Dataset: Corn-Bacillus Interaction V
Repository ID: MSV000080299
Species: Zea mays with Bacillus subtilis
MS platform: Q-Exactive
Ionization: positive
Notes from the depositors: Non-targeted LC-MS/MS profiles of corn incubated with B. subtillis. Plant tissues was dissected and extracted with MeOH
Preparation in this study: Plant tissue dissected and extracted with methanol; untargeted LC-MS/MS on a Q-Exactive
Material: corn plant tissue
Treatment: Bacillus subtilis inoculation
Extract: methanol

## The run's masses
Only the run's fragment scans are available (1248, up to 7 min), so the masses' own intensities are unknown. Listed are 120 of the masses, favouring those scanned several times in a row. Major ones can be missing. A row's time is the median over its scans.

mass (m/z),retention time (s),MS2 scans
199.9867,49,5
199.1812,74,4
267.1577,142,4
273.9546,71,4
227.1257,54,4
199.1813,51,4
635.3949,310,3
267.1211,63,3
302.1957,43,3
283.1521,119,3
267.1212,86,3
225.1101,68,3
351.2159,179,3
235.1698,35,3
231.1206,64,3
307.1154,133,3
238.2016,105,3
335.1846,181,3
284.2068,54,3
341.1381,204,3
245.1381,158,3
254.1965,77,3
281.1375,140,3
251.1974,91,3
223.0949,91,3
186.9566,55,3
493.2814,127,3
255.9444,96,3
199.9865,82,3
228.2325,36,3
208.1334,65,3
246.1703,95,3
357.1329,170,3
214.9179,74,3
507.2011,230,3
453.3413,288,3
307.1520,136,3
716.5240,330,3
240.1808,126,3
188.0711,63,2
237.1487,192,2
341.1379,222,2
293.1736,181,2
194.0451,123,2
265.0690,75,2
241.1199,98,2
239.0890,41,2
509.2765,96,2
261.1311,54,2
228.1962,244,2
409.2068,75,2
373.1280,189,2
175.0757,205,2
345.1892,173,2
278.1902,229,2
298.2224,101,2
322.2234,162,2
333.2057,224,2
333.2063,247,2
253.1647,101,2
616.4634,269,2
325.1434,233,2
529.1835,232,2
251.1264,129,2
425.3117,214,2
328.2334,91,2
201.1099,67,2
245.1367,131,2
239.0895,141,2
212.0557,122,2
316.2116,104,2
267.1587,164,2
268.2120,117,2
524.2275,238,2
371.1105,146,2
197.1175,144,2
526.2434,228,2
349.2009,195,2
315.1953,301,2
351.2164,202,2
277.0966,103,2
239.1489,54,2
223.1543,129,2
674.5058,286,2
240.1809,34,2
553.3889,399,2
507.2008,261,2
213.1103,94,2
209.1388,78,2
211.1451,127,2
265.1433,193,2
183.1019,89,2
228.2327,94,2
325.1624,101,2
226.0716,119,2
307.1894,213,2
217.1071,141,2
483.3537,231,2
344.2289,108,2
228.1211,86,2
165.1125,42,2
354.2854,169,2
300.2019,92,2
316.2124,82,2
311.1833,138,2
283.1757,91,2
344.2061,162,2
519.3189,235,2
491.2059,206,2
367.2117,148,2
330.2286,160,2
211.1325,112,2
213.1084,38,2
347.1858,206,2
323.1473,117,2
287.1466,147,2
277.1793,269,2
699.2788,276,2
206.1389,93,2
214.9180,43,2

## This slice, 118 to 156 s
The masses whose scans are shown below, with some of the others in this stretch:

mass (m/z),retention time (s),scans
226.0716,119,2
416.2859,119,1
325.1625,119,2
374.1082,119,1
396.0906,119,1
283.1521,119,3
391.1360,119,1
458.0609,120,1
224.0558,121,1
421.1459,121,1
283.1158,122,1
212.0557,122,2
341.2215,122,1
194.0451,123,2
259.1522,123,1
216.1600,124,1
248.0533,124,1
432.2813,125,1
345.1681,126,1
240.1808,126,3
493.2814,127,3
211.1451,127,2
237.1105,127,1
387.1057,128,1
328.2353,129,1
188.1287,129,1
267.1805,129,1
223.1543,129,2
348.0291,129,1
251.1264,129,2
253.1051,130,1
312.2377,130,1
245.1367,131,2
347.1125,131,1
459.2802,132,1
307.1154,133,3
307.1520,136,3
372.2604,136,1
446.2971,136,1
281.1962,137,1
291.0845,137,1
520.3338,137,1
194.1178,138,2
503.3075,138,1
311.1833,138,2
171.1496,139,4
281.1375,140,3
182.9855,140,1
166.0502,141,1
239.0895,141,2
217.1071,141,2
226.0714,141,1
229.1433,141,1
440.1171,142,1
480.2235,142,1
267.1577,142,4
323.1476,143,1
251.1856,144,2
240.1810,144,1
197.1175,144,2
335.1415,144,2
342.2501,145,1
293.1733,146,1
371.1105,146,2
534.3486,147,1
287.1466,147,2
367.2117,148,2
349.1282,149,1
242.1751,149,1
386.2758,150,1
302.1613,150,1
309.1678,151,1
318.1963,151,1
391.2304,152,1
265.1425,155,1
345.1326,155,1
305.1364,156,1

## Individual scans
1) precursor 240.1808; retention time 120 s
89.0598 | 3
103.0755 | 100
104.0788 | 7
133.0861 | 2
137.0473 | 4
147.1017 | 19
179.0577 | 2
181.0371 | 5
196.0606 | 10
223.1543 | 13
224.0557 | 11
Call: [M+NH4]+ of C10H22O5: Tetraglyme, COCCOCCOCCOCCOC. Class: Organooxygen compounds.
Chance of each structure for C10H22O5 [M+NH4]+: Tetraglyme, COCCOCCOCCOCCOC, p=0.98 | other, p=0.02
Annotated peaks: 103.0755 = C5H11O2+ | 147.1017 = C7H15O3+ | 223.1543 = C10H23O5+

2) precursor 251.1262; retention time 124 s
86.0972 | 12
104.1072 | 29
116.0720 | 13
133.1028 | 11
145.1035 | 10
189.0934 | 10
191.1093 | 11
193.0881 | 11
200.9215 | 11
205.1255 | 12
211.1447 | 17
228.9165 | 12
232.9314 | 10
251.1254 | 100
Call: By mass alone: 104.1072 C5H14NO+, 86.0972 C5H12N+. Often a marker: 104.1072 (choline), 86.0972 (leucine or isoleucine immonium); isomers are possible.

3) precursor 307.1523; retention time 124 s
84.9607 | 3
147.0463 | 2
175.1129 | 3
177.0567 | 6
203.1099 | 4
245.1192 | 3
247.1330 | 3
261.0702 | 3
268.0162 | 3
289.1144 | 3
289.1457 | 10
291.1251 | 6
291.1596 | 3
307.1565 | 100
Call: No annotation.

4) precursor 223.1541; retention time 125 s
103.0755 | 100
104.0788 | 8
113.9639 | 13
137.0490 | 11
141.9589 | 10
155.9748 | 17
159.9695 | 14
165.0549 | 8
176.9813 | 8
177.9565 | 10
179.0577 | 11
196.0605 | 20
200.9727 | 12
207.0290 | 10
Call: Appears at about the same time as scan 1, and together they fit one molecule, C10H22O5, as [M+NH4]+ there and [M+H]+ here. Tentatively Tetraglyme, COCCOCCOCCOCCOC or a related isomer (C10H22O5, [M+H]+).

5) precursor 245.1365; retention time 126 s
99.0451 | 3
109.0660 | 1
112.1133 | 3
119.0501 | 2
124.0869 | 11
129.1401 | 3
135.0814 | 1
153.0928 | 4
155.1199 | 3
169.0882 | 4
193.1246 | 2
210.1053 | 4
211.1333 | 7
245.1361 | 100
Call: Appears at about the same time as scan 1, and together they fit one molecule, C10H22O5, as [M+NH4]+ there and [M+Na]+ here. That would make the ion C10H22NaO5+.

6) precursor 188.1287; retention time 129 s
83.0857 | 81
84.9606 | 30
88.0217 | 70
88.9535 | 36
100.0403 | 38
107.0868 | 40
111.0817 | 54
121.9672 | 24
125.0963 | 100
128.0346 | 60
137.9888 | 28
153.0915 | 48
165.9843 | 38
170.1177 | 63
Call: Ion formula C9H18NO3+; adduct and structure open.

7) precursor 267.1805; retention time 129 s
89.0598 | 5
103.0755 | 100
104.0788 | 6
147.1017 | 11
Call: Likely 2,5,8,11,14,17-Hexaoxaoctadecane, COCCOCCOCCOCCOCCOC (C12H26O6, [M+H]+). Class: Organooxygen compounds.
Chance of each structure for C12H26O6 [M+H]+: 2,5,8,11,14,17-Hexaoxaoctadecane, COCCOCCOCCOCCOCCOC, p=0.73 | other, p=0.27
Annotated peaks: 89.0598 = C4H9O2+ | 103.0755 = C5H11O2+ | 147.1017 = C7H15O3+

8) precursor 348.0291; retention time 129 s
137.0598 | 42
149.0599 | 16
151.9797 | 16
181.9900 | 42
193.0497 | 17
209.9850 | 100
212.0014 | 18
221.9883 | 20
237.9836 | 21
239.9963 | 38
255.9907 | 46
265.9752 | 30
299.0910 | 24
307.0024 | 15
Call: Formula candidates: C14H10N3O6S+, score 0.69. If right, neutral C14H9N3O6S, [M+H]+. Assuming C14H10N3O6S+: fragment formulas: 307.0024 C12H7N2O6S+, 255.9907 C9H6NO6S+, 239.9963 C9H6NO5S+, 212.0014 C8H6NO4S+, 181.9900 C7H4NO3S+.

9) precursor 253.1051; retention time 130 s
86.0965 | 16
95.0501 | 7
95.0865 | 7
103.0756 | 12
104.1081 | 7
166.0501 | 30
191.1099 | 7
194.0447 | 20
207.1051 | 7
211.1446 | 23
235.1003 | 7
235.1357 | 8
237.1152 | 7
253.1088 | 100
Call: By mass alone: 103.0756 C5H11O2+, 95.0865 C7H11+, 95.0501 C6H7O+, 86.0965 C5H12N+. Often a marker: 86.0965 (leucine or isoleucine immonium); isomers are possible.

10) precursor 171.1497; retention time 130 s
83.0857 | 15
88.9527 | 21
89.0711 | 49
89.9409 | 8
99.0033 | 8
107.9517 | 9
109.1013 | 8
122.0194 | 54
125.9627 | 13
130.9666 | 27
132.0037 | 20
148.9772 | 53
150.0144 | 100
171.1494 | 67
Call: Tentative composition C9H19N2O+. This spectrum alone may not be enough to confirm it. Much of the strong signal is not assigned to this ion.

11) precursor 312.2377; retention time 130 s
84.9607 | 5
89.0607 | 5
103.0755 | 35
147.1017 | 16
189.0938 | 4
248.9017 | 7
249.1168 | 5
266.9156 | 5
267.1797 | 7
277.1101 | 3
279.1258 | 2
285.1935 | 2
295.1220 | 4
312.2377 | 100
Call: Neutral losses: C2H7N to 267.1797.

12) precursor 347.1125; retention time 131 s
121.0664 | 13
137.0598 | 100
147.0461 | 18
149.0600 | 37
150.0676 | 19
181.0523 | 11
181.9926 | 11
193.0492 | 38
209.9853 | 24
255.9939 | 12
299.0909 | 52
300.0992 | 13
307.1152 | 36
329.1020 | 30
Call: Ion formula C18H19O7+; adduct and structure open.
Chance of each structure: guaiacylglycerol-beta-vanillic acid ether, COc1cc(C(O)C(CO)Oc2ccc(C(=O)O)cc2OC)ccc1O as [M+H-H2O]+, p=0.27 | COc1cc(C2Oc3cc(C=O)cc(OC)c3OC2CO)ccc1O as [M+H]+, p=0.05 | COc1cc(C2Oc3c(OC)cc(C(=O)O)cc3C2CO)ccc1O as [M+H]+, p=0.05 | other, p=0.63
Annotated peaks: 137.0598 = C8H9O2+ | 149.0600 = C9H9O2+ | 150.0676 = C9H10O2+• | 193.0492 = C10H9O4+ | 299.0909 = C17H15O5+ | 300.0992 = C17H16O5+• | 329.1020 = C18H17O6+

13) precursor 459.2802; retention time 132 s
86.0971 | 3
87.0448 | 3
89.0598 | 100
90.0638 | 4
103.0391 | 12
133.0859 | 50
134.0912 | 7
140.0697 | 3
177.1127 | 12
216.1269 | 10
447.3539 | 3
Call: Likely decaethylene glycol, OCCOCCOCCOCCOCCOCCOCCOCCOCCOCCO (C20H42O11, [M+H]+). Class: Organooxygen compounds.
Chance of each structure for C20H42O11 [M+H]+: decaethylene glycol, OCCOCCOCCOCCOCCOCCOCCOCCOCCOCCO, p=0.89 | other, p=0.11
Annotated peaks: 89.0598 = C4H9O2+ | 103.0391 = C4H7O3+ | 133.0859 = C6H13O3+ | 177.1127 = C8H17O4+

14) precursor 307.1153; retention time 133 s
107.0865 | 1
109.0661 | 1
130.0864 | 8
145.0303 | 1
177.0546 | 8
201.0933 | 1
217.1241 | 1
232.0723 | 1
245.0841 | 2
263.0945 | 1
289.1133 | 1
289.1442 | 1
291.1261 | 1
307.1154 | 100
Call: Tentative composition C14H20NaO6+. This scan alone may not settle the call.

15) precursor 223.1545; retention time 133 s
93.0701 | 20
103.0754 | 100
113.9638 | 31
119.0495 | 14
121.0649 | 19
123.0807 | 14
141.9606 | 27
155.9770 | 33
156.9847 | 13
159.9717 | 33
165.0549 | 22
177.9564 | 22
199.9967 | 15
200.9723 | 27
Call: This mass peaks at the same time as that of scan 1, and the two masses fit one molecule, C10H22O5, as [M+NH4]+ there and [M+H]+ here. Tentatively Tetraglyme, COCCOCCOCCOCCOC or a related isomer (C10H22O5, [M+H]+). Much of the strong signal is not assigned to this ion.

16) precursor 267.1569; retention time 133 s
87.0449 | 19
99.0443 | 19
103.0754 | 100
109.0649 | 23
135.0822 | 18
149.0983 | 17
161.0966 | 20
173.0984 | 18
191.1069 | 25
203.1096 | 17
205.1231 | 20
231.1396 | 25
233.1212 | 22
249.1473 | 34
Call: Neutral losses: H2O to 249.1473. By mass alone: 99.0443 C5H7O2+, 87.0449 C4H7O2+.

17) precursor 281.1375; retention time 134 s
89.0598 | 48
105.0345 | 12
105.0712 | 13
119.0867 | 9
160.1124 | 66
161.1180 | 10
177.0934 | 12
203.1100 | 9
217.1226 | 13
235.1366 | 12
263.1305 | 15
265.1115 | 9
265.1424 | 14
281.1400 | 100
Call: By mass alone: 160.1124 C11H14N+, 89.0598 C4H9O2+. Often a marker: 89.0598 (polyethylene glycol unit); isomers are possible.

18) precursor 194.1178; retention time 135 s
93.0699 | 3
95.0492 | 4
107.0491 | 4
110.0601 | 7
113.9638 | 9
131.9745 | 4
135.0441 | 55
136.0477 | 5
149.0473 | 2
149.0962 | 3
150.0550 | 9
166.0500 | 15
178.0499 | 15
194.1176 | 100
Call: C11H16NO2+; most likely C11H15NO2 as [M+H]+. No structure assigned.
Annotated peaks: 93.0699 = C7H9+ | 95.0492 = C6H7O+ | 107.0491 = C7H7O+ | 110.0601 = C6H8NO+ | 135.0441 = C8H7O2+ | 149.0962 = C10H13O+ | 150.0550 = C8H8NO2+ | 194.1176 = C11H16NO2+ (precursor)

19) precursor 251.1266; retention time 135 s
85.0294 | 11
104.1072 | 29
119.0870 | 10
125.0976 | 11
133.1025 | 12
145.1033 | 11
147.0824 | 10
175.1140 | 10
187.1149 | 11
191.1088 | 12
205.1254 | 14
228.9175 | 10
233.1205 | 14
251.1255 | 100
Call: By mass alone: 104.1072 C5H14NO+, 85.0294 C4H5O2+. Often a marker: 104.1072 (choline); isomers are possible.

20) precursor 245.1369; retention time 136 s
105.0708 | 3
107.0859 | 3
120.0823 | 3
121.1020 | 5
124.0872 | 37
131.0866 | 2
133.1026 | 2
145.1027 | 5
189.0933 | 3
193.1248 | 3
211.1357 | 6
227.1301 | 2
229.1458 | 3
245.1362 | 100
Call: This mass peaks at the same time as that of scan 1, and together they fit one molecule, C10H22O5, as [M+NH4]+ there and [M+Na]+ here. That would make the ion C10H22NaO5+.

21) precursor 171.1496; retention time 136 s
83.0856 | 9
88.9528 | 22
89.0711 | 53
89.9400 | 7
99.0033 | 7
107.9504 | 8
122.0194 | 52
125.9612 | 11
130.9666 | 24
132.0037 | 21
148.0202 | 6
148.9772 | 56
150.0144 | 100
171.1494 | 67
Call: Tentative composition C9H19N2O+. This ion alone may not settle the call. Much of the strong signal is not assigned to this ion.

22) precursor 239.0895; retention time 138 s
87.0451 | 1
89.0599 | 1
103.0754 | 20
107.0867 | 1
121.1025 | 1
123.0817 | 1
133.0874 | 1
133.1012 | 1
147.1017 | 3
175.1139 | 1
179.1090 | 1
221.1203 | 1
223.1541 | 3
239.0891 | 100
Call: Tentatively Lactone G (AA-DEG), O=C1CCCCC(=O)OCCOCCO1 (C10H16O5, [M+Na]+). This ion alone may not settle the call.
Annotated peaks: 89.0599 = C4H9O2+ | 103.0754 = C5H11O2+ | 147.1017 = C7H15O3+ | 239.0891 = C10H16NaO5+ (precursor)

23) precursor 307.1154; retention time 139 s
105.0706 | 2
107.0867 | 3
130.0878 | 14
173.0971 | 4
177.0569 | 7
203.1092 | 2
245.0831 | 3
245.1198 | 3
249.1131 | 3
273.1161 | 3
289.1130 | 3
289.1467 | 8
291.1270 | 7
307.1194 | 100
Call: By mass alone: 105.0706 C8H9+.

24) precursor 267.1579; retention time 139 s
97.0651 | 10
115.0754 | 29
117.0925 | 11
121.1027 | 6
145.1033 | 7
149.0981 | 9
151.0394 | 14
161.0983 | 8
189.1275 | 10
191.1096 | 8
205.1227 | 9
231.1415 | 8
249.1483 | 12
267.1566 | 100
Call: Neutral losses: H2O to 249.1483. By mass alone: 97.0651 C6H9O+.

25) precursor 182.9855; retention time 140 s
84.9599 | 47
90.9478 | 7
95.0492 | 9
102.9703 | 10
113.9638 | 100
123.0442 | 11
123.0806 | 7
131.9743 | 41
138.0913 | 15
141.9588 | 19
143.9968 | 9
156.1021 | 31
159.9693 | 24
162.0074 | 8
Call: Reads as inorganic or metal-containing ion.

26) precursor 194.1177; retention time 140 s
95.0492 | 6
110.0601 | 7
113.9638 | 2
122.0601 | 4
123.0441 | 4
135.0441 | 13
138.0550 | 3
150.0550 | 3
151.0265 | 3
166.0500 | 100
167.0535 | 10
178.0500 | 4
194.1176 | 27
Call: Ion formula C11H16NO2+; adduct and structure open. Much of the strong signal is not assigned to this ion.

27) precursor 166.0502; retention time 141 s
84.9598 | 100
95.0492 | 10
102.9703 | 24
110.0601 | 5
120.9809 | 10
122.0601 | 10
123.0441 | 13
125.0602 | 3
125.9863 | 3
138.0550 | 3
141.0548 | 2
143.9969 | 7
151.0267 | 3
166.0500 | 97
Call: Ion formula C8H8NO3+; adduct and structure open. Possibly formed in the source. Much of the strong signal is not assigned to this ion.

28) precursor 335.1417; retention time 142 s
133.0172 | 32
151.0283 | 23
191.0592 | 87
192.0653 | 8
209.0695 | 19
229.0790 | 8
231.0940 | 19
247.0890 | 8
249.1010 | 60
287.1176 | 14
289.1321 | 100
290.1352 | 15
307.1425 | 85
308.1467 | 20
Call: Likely calcium adduct ion: CaC17H24N2ONa+.

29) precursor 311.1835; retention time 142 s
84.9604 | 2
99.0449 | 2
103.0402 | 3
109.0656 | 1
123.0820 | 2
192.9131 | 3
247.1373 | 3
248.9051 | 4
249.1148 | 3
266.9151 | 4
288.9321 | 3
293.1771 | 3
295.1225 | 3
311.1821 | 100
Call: By mass alone: 109.0656 C7H9O+, 99.0449 C5H7O2+.

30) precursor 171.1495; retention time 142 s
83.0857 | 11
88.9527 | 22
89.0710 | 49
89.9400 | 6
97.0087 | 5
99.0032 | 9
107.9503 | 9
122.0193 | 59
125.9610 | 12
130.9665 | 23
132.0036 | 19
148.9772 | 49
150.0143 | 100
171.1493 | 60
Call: Ion formula C9H19N2O+; adduct and structure open. This ion alone may not settle the call. Much of the strong signal is not assigned to this ion.

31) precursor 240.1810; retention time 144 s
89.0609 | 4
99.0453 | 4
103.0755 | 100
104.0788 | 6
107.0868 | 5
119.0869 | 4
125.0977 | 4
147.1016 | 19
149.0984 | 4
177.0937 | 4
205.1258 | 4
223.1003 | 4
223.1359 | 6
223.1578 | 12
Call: Likely Tetraglyme, COCCOCCOCCOCCOC (C10H22O5, [M+NH4]+). Class: Organooxygen compounds.
Chance of each structure for C10H22O5 [M+NH4]+: Tetraglyme, COCCOCCOCCOCCOC, p=0.87 | other, p=0.13
Annotated peaks: 103.0755 = C5H11O2+ | 147.1016 = C7H15O3+

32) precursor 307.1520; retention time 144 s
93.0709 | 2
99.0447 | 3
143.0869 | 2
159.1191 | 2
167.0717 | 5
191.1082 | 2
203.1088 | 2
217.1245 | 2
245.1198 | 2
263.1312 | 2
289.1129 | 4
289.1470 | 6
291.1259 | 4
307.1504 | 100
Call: Tentative composition C15H24NaO5+.

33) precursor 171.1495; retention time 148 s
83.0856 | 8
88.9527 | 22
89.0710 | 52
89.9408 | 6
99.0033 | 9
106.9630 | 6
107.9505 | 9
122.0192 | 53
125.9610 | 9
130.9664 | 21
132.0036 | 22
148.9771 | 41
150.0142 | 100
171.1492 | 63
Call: Tentative composition C9H19N2O+. This ion alone may not settle the call. Much of the strong signal is not assigned to this ion.

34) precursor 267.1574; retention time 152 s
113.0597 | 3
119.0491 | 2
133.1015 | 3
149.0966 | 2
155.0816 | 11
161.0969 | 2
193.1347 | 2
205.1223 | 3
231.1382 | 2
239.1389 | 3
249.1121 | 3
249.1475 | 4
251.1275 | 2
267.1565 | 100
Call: Tentative composition C13H24NaO4+. This spectrum alone may not be enough to confirm it.

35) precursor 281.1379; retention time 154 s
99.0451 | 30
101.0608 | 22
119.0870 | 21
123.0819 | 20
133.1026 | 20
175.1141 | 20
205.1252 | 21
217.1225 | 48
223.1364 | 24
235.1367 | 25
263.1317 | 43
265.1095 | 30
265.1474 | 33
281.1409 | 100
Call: Neutral losses: CH2O2 + H2O to 217.1225.

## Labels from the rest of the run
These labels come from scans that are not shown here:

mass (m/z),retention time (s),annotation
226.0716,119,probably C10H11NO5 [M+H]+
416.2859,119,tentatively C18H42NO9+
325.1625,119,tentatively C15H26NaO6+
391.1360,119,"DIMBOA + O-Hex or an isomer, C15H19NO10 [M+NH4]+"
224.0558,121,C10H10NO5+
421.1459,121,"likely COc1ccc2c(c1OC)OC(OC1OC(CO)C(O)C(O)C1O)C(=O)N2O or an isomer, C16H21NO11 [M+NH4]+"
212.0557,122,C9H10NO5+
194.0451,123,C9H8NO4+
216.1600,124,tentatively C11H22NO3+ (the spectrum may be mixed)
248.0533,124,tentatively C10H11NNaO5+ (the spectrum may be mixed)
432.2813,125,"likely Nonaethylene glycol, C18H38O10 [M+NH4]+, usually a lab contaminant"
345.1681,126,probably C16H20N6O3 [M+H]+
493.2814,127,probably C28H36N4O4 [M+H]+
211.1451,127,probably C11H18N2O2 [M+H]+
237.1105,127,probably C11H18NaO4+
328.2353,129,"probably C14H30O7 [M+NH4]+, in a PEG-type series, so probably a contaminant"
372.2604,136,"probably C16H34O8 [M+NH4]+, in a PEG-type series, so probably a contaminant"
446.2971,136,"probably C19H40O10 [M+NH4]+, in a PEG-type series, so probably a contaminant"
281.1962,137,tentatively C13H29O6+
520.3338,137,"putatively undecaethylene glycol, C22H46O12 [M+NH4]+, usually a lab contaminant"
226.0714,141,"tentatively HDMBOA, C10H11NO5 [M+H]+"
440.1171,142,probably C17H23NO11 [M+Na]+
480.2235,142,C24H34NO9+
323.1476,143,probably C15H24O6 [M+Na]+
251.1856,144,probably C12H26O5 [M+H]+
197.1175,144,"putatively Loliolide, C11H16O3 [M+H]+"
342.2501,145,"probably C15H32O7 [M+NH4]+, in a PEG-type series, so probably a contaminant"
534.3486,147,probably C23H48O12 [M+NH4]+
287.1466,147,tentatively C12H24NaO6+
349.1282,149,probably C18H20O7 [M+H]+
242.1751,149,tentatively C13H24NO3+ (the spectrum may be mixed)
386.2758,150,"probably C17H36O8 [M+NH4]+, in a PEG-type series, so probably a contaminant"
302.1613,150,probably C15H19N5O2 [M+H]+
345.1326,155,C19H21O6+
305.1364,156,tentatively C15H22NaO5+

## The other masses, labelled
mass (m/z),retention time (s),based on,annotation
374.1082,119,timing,probably [M+H]+ of the molecule that gives 391.1360 (DIMBOA + O-Hex or an isomer)
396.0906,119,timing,probably [M+Na]+ of the molecule that gives 391.1360 (DIMBOA + O-Hex or an isomer)
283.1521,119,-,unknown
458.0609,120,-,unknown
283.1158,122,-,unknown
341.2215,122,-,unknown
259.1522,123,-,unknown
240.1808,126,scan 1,"Tetraglyme, C10H22O5 [M+NH4]+, usually a lab contaminant"
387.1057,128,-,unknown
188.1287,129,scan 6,probably C9H18NO3+
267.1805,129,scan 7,"likely 2,5,8,11,14,17-Hexaoxaoctadecane, C12H26O6 [M+H]+, usually a lab contaminant"
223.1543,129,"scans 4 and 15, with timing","probably [M+H]+ of the molecule that gives 240.1808 (Tetraglyme), usually a lab contaminant"
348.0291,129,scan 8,unknown
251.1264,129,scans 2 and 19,unknown
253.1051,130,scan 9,unknown
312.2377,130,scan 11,unknown
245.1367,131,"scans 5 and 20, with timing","probably [M+Na]+ of the molecule that gives 240.1808 (Tetraglyme), usually a lab contaminant"
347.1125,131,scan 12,C18H19O7+
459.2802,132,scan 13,"likely decaethylene glycol, C20H42O11 [M+H]+, usually a lab contaminant"
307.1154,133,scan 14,tentatively C14H20NaO6+
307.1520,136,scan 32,tentatively C15H24NaO5+
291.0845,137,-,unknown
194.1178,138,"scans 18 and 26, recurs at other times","probably C11H15NO2 [M+H]+ (perhaps background, or a peak's tail)"
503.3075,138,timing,"probably [M+H]+ of the molecule that gives 520.3338 (putatively undecaethylene glycol), usually a lab contaminant"
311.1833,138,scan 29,unknown
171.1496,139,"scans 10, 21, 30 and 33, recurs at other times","tentatively C9H19N2O+ (the spectrum may be mixed) (perhaps background, or a peak's tail)"
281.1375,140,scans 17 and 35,unknown
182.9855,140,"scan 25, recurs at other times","probably an inorganic or metal-containing ion (perhaps background, or a peak's tail)"
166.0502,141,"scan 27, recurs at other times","probably C8H8NO3+ (the spectrum may be mixed) (perhaps background, or a peak's tail)"
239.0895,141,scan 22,"tentatively Lactone G (AA-DEG), C10H16O5 [M+Na]+, usually a lab contaminant"
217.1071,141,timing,"probably [M+H]+ of the molecule that gives 239.0895 (tentatively Lactone G (AA-DEG)), usually a lab contaminant"
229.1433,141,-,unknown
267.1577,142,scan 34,tentatively C13H24NaO4+
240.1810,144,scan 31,"likely Tetraglyme, C10H22O5 [M+NH4]+, usually a lab contaminant"
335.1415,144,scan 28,probably a calcium adduct ion
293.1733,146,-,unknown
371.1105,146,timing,probably [M+Na]+ of the molecule that gives 349.1282 (C18H20O7)
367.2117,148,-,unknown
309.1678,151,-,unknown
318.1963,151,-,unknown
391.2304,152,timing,"probably [M+Na]+ of the molecule that gives 386.2758 (C17H36O8), in a PEG-type series, so probably a contaminant"
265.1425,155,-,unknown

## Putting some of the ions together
- At 119 s, 3 masses probably come from one molecule, DIMBOA + O-Hex or an isomer (C15H19NO10): 391.1360 [M+NH4]+, 374.1082 [M+H]+ and 396.0906 [M+Na]+.
- At 126 s, 3 masses probably come from one molecule, Tetraglyme (C10H22O5), usually a lab contaminant: 240.1808 [M+NH4]+, 223.1543 [M+H]+ and 245.1367 [M+Na]+.
- At 137 s, 2 masses probably come from one molecule, putatively undecaethylene glycol (C22H46O12), usually a lab contaminant: 520.3338 [M+NH4]+ and 503.3075 [M+H]+.
- At 141 s, 2 masses probably come from one molecule, tentatively Lactone G (AA-DEG) (C10H16O5), usually a lab contaminant: 239.0895 [M+Na]+ and 217.1071 [M+H]+.
- At 149 s, 2 masses probably come from one molecule, C18H20O7: 349.1282 [M+H]+ and 371.1105 [M+Na]+.
- At 150 s, 2 masses probably come from one molecule, C17H36O8, in a PEG-type series, so probably a contaminant: 386.2758 [M+NH4]+ and 391.2304 [M+Na]+.